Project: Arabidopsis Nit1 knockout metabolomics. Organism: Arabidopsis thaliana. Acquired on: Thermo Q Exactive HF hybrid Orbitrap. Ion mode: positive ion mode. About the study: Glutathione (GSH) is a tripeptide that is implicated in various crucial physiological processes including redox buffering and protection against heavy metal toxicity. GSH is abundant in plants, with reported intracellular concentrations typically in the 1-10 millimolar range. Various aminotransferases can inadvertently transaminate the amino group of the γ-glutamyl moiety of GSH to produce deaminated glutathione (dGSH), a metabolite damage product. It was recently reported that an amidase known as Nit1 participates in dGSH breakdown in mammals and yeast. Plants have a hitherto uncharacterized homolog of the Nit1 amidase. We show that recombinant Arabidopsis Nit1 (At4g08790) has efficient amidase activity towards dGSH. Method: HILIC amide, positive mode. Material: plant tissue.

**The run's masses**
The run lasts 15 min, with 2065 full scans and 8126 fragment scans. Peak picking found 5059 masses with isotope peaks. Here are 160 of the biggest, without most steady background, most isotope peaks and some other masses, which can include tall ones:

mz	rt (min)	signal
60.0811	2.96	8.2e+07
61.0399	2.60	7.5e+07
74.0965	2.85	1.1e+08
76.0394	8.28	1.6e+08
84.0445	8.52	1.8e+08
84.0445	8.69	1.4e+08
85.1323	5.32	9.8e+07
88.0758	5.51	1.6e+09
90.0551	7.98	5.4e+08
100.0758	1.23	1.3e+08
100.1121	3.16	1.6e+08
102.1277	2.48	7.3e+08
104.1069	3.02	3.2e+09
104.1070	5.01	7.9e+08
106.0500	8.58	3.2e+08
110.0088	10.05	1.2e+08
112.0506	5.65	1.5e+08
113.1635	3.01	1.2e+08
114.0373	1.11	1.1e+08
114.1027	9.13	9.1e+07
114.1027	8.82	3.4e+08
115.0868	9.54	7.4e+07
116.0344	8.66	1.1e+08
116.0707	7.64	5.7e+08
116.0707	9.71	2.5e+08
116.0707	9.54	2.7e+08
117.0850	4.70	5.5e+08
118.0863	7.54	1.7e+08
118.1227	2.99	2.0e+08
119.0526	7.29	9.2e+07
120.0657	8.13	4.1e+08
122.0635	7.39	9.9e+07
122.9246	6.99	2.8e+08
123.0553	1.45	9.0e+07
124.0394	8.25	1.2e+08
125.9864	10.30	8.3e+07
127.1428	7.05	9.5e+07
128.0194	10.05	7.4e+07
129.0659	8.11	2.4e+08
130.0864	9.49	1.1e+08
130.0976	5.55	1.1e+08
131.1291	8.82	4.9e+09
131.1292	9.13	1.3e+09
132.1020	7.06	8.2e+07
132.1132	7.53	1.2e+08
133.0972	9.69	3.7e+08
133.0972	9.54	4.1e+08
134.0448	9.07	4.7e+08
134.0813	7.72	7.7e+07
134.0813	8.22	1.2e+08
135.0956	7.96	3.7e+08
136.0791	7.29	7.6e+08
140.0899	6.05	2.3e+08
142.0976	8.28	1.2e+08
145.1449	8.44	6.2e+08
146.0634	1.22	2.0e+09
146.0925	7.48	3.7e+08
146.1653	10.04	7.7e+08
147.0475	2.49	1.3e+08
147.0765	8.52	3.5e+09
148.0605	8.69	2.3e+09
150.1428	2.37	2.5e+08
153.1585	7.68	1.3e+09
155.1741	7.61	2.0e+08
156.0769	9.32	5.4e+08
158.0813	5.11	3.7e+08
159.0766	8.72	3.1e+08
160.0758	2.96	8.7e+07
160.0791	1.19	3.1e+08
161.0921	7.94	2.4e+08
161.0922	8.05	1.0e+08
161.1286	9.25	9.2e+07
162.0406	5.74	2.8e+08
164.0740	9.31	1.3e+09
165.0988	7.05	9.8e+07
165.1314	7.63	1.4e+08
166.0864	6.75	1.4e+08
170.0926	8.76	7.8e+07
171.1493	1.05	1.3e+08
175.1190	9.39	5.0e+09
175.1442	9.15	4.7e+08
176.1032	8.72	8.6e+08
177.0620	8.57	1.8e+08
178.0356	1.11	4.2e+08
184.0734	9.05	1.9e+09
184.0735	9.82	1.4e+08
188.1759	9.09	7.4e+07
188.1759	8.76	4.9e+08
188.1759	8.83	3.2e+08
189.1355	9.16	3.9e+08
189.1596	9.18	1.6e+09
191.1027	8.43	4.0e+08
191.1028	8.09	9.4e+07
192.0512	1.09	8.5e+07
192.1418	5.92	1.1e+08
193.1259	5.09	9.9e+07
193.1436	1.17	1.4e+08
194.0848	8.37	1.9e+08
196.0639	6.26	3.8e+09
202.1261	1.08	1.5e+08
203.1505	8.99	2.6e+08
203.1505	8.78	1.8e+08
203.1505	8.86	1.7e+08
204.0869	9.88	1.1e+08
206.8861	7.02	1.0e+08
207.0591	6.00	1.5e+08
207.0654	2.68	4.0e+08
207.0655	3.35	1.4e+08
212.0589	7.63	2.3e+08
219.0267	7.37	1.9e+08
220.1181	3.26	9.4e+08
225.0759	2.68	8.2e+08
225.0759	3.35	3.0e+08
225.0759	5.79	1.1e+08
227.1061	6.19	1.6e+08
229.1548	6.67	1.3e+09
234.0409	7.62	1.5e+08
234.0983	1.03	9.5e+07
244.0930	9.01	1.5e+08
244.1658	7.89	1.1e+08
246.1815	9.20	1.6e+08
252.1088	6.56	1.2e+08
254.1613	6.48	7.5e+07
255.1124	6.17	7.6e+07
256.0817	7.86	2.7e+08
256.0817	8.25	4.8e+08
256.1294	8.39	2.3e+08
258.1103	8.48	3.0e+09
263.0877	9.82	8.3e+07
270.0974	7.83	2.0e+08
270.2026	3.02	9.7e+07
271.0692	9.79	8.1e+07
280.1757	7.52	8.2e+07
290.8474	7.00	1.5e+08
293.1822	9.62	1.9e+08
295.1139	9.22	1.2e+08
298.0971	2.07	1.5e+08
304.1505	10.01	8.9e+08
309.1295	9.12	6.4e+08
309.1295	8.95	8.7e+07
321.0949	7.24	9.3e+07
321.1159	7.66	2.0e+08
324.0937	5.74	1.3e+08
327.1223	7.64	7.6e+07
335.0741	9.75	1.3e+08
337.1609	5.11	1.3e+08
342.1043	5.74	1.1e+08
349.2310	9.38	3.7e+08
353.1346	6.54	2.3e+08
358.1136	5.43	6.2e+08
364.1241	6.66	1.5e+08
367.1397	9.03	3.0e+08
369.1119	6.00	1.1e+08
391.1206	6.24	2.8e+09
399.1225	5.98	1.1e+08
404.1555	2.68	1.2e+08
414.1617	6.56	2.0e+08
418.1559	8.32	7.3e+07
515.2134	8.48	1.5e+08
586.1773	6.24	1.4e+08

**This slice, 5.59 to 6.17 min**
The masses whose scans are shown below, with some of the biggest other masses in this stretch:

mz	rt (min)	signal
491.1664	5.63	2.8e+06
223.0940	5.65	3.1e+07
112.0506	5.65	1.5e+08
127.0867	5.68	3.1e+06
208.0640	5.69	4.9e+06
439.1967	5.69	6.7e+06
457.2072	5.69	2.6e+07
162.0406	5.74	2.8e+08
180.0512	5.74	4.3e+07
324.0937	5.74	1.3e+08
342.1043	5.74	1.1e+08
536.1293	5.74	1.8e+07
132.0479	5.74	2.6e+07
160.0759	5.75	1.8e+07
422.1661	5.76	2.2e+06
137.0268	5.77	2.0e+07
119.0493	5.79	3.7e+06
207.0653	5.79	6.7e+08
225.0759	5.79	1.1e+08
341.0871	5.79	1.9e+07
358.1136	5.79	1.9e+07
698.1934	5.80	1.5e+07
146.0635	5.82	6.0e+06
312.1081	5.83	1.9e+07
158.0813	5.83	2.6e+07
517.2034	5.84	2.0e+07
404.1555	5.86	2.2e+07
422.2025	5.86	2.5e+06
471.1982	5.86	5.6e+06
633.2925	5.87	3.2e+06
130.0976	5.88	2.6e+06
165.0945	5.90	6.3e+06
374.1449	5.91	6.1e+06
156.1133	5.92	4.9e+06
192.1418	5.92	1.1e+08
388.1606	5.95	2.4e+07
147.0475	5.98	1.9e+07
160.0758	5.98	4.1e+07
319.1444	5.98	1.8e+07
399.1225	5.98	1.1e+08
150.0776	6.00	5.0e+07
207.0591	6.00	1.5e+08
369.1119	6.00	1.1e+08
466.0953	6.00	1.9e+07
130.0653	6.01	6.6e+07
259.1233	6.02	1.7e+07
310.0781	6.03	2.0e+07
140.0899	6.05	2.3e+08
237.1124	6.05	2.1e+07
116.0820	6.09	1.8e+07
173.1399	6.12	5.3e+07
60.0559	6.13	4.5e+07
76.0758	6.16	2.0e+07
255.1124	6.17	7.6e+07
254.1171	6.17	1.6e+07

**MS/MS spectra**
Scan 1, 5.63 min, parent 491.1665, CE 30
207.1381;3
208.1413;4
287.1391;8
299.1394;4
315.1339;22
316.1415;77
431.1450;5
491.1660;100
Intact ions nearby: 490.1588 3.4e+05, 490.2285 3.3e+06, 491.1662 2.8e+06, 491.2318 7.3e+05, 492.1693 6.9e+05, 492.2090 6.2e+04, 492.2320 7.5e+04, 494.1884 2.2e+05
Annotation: Formula C23H26N2O10 ([M+H]+), rings plus double bonds: 12. No structure assigned.
Fragment ions: 287.1391 C16H19N2O3+ | 299.1394 C17H19N2O3+ | 315.1339 C17H19N2O4+ | 316.1415 C17H20N2O4+• | 431.1450 C21H23N2O8+ (C2H4O2 lost) | 491.1660 C23H27N2O10+ (precursor)

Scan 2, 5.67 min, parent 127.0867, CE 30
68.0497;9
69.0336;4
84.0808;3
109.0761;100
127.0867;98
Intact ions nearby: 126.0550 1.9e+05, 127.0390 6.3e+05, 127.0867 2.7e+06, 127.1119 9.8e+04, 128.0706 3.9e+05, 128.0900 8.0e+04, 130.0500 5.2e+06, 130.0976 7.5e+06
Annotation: Likely formula C6H10N2O ([M+H]+, ion C6H11N2O+). (p = 0.99).
Fragment ions: 68.0497 C4H6N+ (C2H5NO lost) | 69.0336 C4H5O+ (C2H6N2 lost) | 109.0761 C6H9N2+ (H2O lost) | 127.0867 C6H11N2O+ (precursor)

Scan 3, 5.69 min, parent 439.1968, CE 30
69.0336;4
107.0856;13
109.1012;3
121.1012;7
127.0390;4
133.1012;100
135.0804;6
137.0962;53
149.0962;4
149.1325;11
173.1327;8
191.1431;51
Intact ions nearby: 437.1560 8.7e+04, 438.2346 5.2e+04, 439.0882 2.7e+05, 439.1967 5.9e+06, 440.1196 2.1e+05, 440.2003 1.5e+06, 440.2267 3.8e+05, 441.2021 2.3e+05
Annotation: The ion is C22H31O9+. (p = 0.94).
Fragment ions: 69.0336 C4H5O+ | 107.0856 C8H11+ | 121.1012 C9H13+ | 133.1012 C10H13+ | 135.0804 C9H11O+ | 137.0962 C9H13O+ | 149.1325 C11H17+ | 173.1327 C13H17+ | 191.1431 C13H19O+

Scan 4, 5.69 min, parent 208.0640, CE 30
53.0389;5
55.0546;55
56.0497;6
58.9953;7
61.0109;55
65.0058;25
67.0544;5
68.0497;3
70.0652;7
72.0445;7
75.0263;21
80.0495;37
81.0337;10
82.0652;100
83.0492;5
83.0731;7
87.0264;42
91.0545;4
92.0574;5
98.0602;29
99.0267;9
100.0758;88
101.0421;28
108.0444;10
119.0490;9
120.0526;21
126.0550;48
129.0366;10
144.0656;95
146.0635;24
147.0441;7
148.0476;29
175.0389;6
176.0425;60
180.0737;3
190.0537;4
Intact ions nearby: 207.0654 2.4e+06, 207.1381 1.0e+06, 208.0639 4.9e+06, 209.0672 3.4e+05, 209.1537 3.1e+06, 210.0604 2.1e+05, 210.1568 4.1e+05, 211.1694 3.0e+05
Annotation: Likely formula C7H13NO4S ([M+H]+, ion C7H14NO4S+). (p = 0.75).
Fragment ions: 53.0389 C4H5+ | 55.0546 C4H7+ | 56.0497 C3H6N+ | 58.9953 C2H3S+ | 61.0109 C2H5S+ | 65.0058 CH5OS+ | 67.0544 C5H7+ | 70.0652 C4H8N+ | 72.0445 C3H6NO+ | 75.0263 C3H7S+ | 80.0495 C5H6N+ | 81.0337 C5H5O+ | 82.0652 C5H8N+ | 83.0492 C5H7O+ | 87.0264 C4H7S+ | 91.0545 C7H7+ | 98.0602 C5H8NO+ | 99.0267 C5H7S+ | 100.0758 C5H10NO+ | 101.0421 C5H9S+ | 108.0444 C6H6NO+ | 126.0550 C6H8NO2+ | 129.0366 C6H9OS+ (CH5NO3 lost) | 144.0656 C6H10NO3+ (CH4OS lost) | 146.0635 C6H12NOS+ (CH2O3 lost)

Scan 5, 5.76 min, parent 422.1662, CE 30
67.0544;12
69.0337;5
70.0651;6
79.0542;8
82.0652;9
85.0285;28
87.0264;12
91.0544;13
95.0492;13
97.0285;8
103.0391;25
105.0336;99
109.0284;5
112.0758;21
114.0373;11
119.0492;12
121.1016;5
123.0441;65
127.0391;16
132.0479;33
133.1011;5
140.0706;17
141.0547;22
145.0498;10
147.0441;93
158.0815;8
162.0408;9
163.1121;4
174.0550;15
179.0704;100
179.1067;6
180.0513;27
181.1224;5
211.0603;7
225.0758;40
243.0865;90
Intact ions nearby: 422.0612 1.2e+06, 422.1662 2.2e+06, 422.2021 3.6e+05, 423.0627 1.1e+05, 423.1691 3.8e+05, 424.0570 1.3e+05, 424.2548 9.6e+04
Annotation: The ion is C17H28NO11+. (p = 0.99).
Fragment ions: 67.0544 C5H7+ | 69.0337 C4H5O+ | 79.0542 C6H7+ | 85.0285 C4H5O2+ | 91.0544 C7H7+ | 95.0492 C6H7O+ | 97.0285 C5H5O2+ | 103.0391 C4H7O3+ | 105.0336 C7H5O+ | 109.0284 C6H5O2+ | 119.0492 C8H7O+ | 121.1016 C9H13+ | 123.0441 C7H7O2+ | 127.0391 C6H7O3+ | 133.1011 C10H13+ | 141.0547 C7H9O3+ | 145.0498 C6H9O4+ | 147.0441 C9H7O2+ | 158.0815 C7H12NO3+ | 162.0408 C5H8NO5+ | 163.1121 C11H15O+ | 174.0550 C10H8NO2+ | 179.0704 C10H11O3+ | 179.1067 C11H15O2+ | 180.0513 C5H10NO6+ | 181.1224 C11H17O2+ | 211.0603 C10H11O5+ | 225.0758 C11H13O5+ | 243.0865 C11H15O6+

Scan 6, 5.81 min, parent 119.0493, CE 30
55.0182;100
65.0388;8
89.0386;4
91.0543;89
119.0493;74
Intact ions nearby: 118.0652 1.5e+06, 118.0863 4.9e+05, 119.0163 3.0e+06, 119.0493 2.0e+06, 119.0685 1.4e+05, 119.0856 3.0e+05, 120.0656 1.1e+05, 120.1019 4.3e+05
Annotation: The ion is C8H7O+. This scan alone may not settle the call. (p = 0.97) The spectrum may be mixed.
Fragment ions: 55.0182 C3H3O+ (C5H4 lost) | 65.0388 C5H5+ (C3H2O lost) | 91.0543 C7H7+ (CO lost) | 119.0493 C8H7O+ (precursor)

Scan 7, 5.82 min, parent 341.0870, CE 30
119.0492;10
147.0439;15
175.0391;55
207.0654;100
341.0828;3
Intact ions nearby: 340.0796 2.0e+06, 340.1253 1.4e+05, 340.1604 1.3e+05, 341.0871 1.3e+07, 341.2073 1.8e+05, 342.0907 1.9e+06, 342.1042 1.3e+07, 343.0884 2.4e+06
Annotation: Level 3: C15H16O9 | [M+H]+ | Sinapoyl malate or isomer | COc1cc(C=CC(=O)OC(CC(=O)O)C(=O)O)cc(OC)c1O.
Fragment ions: 119.0492 C8H7O+ | 147.0439 C9H7O2+ | 175.0391 C10H7O3+ | 207.0654 C11H11O4+

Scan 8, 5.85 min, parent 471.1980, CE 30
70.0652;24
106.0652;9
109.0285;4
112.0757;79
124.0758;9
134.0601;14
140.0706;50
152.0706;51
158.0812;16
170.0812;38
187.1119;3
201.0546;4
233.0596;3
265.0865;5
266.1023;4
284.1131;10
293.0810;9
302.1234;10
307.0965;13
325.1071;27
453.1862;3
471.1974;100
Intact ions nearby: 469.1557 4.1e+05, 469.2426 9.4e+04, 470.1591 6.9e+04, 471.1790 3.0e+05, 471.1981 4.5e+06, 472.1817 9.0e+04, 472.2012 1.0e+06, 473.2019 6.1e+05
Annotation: Ion C21H31N2O10+; neutral C21H30N2O10, RDBE 8; structure open.
Fragment ions: 70.0652 C4H8N+ | 106.0652 C7H8N+ | 109.0285 C6H5O2+ | 112.0757 C6H10NO+ | 124.0758 C7H10NO+ | 134.0601 C8H8NO+ | 140.0706 C7H10NO2+ | 152.0706 C8H10NO2+ | 158.0812 C7H12NO3+ | 170.0812 C8H12NO3+ | 201.0546 C12H9O3+ | 266.1023 C13H16NO5+ | 284.1131 C13H18NO6+ | 293.0810 C18H13O4+ | 302.1234 C13H20NO7+ | 307.0965 C19H15O4+ | 325.1071 C19H17O5+ | 453.1862 C21H29N2O9+ (H2O lost) | 471.1974 C21H31N2O10+ (precursor)

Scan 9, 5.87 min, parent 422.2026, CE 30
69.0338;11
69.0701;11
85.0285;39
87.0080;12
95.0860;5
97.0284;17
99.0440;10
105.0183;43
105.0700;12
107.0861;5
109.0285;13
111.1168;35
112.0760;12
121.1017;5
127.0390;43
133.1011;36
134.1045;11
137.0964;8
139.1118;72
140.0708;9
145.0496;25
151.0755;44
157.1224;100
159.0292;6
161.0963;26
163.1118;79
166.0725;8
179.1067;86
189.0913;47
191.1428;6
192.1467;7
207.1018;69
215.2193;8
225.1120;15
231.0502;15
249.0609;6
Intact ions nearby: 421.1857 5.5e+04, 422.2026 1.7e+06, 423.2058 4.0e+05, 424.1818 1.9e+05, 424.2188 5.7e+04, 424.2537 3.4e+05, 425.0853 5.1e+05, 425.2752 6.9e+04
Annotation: Tentative composition C18H32NO10+. (p = 0.88).
Fragment ions: 69.0338 C4H5O+ | 69.0701 C5H9+ | 85.0285 C4H5O2+ | 87.0080 C3H3O3+ | 95.0860 C7H11+ | 97.0284 C5H5O2+ | 99.0440 C5H7O2+ | 105.0183 C3H5O4+ | 105.0700 C8H9+ | 107.0861 C8H11+ | 109.0285 C6H5O2+ | 111.1168 C8H15+ | 121.1017 C9H13+ | 127.0390 C6H7O3+ | 133.1011 C10H13+ | 137.0964 C9H13O+ | 139.1118 C9H15O+ | 145.0496 C6H9O4+ | 151.0755 C9H11O2+ | 157.1224 C9H17O2+ | 159.0292 C6H7O5+ | 161.0963 C11H13O+ | 163.1118 C11H15O+ | 179.1067 C11H15O2+ | 189.0913 C12H13O2+ | 191.1428 C13H19O+ | 207.1018 C12H15O3+ | 225.1120 C12H17O4+ | 231.0502 C9H11O7+ | 249.0609 C9H13O8+

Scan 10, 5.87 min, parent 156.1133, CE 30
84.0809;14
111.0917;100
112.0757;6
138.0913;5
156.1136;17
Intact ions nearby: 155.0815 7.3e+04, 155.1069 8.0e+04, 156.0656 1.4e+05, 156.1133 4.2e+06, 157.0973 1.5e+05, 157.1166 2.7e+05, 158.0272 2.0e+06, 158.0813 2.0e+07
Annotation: Likely formula C7H13N3O ([M+H]+, ion C7H14N3O+). (p = 0.71).
Fragment ions: 84.0809 C5H10N+ (C2H4N2O lost) | 111.0917 C6H11N2+ (CH3NO lost) | 112.0757 C6H10NO+ (CH4N2 lost) | 156.1136 C7H14N3O+ (precursor)

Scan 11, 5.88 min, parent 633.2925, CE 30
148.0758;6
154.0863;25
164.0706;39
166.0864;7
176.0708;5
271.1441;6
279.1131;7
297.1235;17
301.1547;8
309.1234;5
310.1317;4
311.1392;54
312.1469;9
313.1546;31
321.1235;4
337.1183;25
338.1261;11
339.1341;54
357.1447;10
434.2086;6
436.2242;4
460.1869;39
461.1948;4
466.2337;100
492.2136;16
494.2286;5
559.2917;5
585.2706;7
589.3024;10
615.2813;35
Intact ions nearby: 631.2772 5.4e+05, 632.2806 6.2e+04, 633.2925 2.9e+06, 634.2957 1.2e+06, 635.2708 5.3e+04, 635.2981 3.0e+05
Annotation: Likely formula C34H40N4O8 ([M+H]+, ion C34H41N4O8+). (p = 0.93). Likely class: Tetrapyrroles and derivatives.
Fragment ions: 148.0758 C9H10NO+ | 154.0863 C8H12NO2+ | 164.0706 C9H10NO2+ | 166.0864 C9H12NO2+ | 176.0708 C10H10NO2+ | 271.1441 C16H19N2O2+ | 279.1131 C17H15N2O2+ | 297.1235 C17H17N2O3+ | 301.1547 C17H21N2O3+ | 309.1234 C18H17N2O3+ | 311.1392 C18H19N2O3+ | 313.1546 C18H21N2O3+ | 337.1183 C19H17N2O4+ | 338.1261 C19H18N2O4+• | 339.1341 C19H19N2O4+ | 357.1447 C19H21N2O5+ | 434.2086 C25H28N3O4+ | 436.2242 C25H30N3O4+ | 460.1869 C26H26N3O5+ | 466.2337 C26H32N3O5+ | 492.2136 C27H30N3O6+ | 494.2286 C27H32N3O6+ | 559.2917 C32H39N4O5+ (C2H2O3 lost) | 585.2706 C33H37N4O6+ (CH4O2 lost) | 589.3024 C33H41N4O6+ (CO2 lost) | 615.2813 C34H39N4O7+ (H2O lost)

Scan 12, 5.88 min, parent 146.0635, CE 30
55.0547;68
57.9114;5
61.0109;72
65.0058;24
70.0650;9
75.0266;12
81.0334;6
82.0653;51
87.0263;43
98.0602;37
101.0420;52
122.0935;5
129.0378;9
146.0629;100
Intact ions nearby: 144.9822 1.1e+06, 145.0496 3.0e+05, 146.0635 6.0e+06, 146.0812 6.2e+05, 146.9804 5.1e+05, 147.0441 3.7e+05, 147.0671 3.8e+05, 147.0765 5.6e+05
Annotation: The ion is C6H12NOS+. (p = 1.00). Likely class: Sulfoxides.
Fragment ions: 55.0547 C4H7+ (C2H5NOS lost) | 61.0109 C2H5S+ (C4H7NO lost) | 65.0058 CH5OS+ (C5H7N lost) | 70.0650 C4H8N+ (C2H4OS lost) | 75.0266 C3H7S+ (C3H5NO lost) | 81.0334 C5H5O+ | 82.0653 C5H8N+ (CH4OS lost) | 87.0263 C4H7S+ (C2H5NO lost) | 98.0602 C5H8NO+ (CH4S lost) | 101.0420 C5H9S+ (CH3NO lost) | 129.0378 C6H9OS+ (NH3 lost) | 146.0629 C6H12NOS+ (precursor)

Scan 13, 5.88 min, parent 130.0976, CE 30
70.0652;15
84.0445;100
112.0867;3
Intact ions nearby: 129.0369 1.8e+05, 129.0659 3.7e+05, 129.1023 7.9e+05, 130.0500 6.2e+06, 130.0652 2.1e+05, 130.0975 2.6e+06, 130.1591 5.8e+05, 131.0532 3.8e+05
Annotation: The ion is C5H12N3O+. (p = 0.98).
Fragment ions: 70.0652 C4H8N+ (CH4N2O lost) | 84.0445 C4H6NO+ (CH6N2 lost)
Structure candidates for C5H11N3O [M+H]+, most likely first: 4-guanidinobutanal, N=C(N)NCCCC=O (0.24) | 2-hydroxypyrrolidine-1-carboximidamide, N=C(N)N1CCCC1O (0.04) | other (0.72)

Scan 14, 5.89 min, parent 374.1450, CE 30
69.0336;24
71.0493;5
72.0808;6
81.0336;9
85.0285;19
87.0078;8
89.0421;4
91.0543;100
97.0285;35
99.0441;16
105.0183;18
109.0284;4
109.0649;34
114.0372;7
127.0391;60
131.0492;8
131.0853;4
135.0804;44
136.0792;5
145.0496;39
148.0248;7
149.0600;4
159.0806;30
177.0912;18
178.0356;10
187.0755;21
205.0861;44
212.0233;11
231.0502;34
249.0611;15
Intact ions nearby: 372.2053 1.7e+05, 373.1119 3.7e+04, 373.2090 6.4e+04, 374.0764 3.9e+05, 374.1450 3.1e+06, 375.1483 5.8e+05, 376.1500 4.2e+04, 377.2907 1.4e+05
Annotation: The ion is C16H24NO9+. (p = 0.99).
Fragment ions: 69.0336 C4H5O+ | 71.0493 C4H7O+ | 81.0336 C5H5O+ | 85.0285 C4H5O2+ | 87.0078 C3H3O3+ | 91.0543 C7H7+ | 97.0285 C5H5O2+ | 99.0441 C5H7O2+ | 105.0183 C3H5O4+ | 109.0649 C7H9O+ | 127.0391 C6H7O3+ | 131.0492 C9H7O+ | 131.0853 C10H11+ | 135.0804 C9H11O+ | 145.0496 C6H9O4+ | 159.0806 C11H11O+ | 177.0912 C11H13O2+ | 178.0356 C5H8NO6+ | 187.0755 C12H11O2+ | 205.0861 C12H13O3+ | 231.0502 C9H11O7+ | 249.0611 C9H13O8+

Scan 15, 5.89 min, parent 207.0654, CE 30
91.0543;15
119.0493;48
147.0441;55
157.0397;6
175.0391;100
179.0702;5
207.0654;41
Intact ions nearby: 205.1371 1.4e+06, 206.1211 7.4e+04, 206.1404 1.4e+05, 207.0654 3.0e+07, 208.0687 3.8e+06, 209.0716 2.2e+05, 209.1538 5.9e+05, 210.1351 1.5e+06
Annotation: The ion is C11H11O4+. (p = 1.00). Likely class: Cinnamic acids and derivatives. May be an in-source fragment.
Fragment ions: 91.0543 C7H7+ | 119.0493 C8H7O+ (C3H4O3 lost) | 147.0441 C9H7O2+ (C2H4O2 lost) | 175.0391 C10H7O3+ (CH4O lost) | 179.0702 C10H11O3+ (CO lost) | 207.0654 C11H11O4+ (precursor)

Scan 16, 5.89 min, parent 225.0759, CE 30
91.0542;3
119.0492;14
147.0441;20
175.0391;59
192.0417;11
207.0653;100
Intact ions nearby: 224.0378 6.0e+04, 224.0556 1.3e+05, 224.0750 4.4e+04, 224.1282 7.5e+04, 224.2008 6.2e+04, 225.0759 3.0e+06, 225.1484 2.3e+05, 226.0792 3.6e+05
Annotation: Level 2: Sinapic acid | C11H12O5 | [M+H]+ | COc1cc(C=CC(=O)O)cc(OC)c1O.
Fragment ions: 91.0542 C7H7+ benzyl/tropylium | 119.0492 C8H7O+ | 147.0441 C9H7O2+ coumaroyl acylium | 175.0391 C10H7O3+ | 192.0417 C10H8O4+• | 207.0653 C11H11O4+ (H2O lost)

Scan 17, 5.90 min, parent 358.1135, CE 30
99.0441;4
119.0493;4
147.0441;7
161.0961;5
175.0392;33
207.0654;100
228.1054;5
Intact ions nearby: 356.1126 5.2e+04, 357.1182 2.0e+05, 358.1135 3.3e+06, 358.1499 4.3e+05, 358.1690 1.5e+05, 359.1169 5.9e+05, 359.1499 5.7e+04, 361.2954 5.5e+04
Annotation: Elutes with scan 7, and together they fit one molecule, C15H16O9, as [M+H]+ there and [M+NH4]+ here. The ion is then C15H20NO9+.
Fragment ions: 99.0441 C5H7O2+ | 147.0441 C9H7O2+ | 161.0961 C11H13O+ | 175.0392 C10H7O3+ | 207.0654 C11H11O4+

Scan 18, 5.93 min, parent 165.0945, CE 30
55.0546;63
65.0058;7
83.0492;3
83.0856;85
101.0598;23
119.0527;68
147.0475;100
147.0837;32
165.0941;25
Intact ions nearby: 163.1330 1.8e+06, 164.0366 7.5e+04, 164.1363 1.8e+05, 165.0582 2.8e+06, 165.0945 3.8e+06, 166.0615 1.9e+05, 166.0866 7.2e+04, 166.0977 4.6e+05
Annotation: Likely formula C7H16O2S ([M+H]+, ion C7H17O2S+). (p = 0.92).
Fragment ions: 55.0546 C4H7+ | 65.0058 CH5OS+ | 83.0856 C6H11+ | 101.0598 C5H9O2+ | 119.0527 C5H11OS+ (C2H6O lost) | 147.0837 C7H15OS+ (H2O lost) | 165.0941 C7H17O2S+ (precursor)
Structure candidates for C7H16O2S [M+H]+, most likely first: C[S+]([O-])CCCCCCO (in silico) (0.21) | other (0.79)

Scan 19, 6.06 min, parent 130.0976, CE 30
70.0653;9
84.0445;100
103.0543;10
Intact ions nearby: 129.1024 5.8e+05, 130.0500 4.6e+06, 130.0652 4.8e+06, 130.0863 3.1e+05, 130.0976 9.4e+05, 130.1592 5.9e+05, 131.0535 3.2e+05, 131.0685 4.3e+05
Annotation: Likely formula C5H11N3O ([M+H]+, ion C5H12N3O+). (p = 0.90) The spectrum may be mixed.
Fragment ions: 70.0653 C4H8N+ (CH4N2O lost) | 84.0445 C4H6NO+ (CH6N2 lost)

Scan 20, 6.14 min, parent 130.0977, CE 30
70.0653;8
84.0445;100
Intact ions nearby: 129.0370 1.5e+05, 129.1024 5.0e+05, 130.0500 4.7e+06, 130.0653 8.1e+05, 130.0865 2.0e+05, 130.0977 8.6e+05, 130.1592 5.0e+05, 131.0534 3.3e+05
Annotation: Likely formula C5H11N3O ([M+H]+, ion C5H12N3O+). (p = 0.75) The spectrum may be mixed.
Fragment ions: 70.0653 C4H8N+ (CH4N2O lost) | 84.0445 C4H6NO+ (CH6N2 lost)

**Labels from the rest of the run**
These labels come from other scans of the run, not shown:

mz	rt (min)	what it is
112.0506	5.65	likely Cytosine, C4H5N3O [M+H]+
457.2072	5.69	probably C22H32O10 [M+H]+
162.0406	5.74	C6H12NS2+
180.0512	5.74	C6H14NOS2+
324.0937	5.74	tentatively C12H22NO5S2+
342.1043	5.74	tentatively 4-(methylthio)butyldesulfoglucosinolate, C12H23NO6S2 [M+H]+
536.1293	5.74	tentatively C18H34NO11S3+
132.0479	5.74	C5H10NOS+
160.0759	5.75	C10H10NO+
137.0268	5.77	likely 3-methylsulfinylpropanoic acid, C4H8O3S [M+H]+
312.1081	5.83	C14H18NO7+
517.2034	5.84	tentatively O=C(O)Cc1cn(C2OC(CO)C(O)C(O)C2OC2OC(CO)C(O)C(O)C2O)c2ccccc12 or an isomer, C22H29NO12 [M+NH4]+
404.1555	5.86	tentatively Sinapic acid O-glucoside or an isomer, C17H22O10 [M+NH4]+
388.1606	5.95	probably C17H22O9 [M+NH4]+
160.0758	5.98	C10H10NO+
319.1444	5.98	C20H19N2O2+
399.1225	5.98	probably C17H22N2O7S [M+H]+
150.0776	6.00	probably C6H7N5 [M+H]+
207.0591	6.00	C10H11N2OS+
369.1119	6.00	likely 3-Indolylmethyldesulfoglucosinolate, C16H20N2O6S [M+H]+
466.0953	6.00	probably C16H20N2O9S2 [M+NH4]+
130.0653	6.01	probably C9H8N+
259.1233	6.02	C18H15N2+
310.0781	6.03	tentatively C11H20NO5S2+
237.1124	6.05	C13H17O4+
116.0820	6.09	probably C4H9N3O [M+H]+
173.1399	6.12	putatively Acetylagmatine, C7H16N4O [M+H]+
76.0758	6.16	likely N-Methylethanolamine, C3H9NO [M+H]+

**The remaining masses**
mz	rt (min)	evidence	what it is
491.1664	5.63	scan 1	probably C23H26N2O10 [M+H]+
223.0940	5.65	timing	probably [2M+H]+ of the molecule that gives 112.0506 (likely Cytosine)
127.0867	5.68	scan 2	probably C6H10N2O [M+H]+
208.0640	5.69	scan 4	probably C7H13NO4S [M+H]+
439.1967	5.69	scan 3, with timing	probably [M+H-H2O]+ of the molecule that gives 457.2072 (C22H32O10)
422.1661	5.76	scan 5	C17H28NO11+
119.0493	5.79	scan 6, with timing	C8H7O+, probably an in-source fragment of the molecule that gives 225.0759 (putatively Sinapic acid)
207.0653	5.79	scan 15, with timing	probably [M+H-H2O]+ of the molecule that gives 225.0759 (putatively Sinapic acid)
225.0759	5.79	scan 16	putatively Sinapic acid, C11H12O5 [M+H]+
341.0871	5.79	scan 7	tentatively Sinapoyl malate or an isomer, C15H16O9 [M+H]+
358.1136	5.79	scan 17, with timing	probably [M+NH4]+ of the molecule that gives 341.0871 (tentatively Sinapoyl malate or an isomer)
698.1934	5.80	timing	probably [2M+NH4]+ of the molecule that gives 341.0871 (tentatively Sinapoyl malate or an isomer)
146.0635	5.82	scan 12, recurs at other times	C6H12NOS+ (perhaps background, or a peak's tail)
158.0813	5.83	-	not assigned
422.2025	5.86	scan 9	tentatively C18H32NO10+
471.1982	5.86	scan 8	C21H31N2O10+
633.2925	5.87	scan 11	probably C34H40N4O8 [M+H]+
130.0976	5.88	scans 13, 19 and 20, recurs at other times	probably C5H11N3O [M+H]+ (the spectrum may be mixed) (perhaps background, or a peak's tail)
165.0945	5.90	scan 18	probably C7H16O2S [M+H]+
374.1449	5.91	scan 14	C16H24NO9+
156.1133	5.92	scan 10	probably C7H13N3O [M+H]+
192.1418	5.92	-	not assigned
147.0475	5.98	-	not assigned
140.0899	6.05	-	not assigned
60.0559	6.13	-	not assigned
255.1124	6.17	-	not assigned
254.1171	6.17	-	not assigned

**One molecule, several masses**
- At 5.65 min, 2 masses probably come from one molecule, likely Cytosine (C4H5N3O): 112.0506 [M+H]+ and 223.0940 [2M+H]+.
- At 5.69 min, 2 masses probably come from one molecule, C22H32O10: 457.2072 [M+H]+ and 439.1967 [M+H-H2O]+.
- At 5.79 min, 3 masses probably come from one molecule, putatively Sinapic acid (C11H12O5): 225.0759 [M+H]+, 207.0653 [M+H-H2O]+ and 119.0493 fragment.
- At 5.79 min, 3 masses probably come from one molecule, tentatively Sinapoyl malate or an isomer (C15H16O9): 341.0871 [M+H]+, 358.1136 [M+NH4]+ and 698.1934 [2M+NH4]+.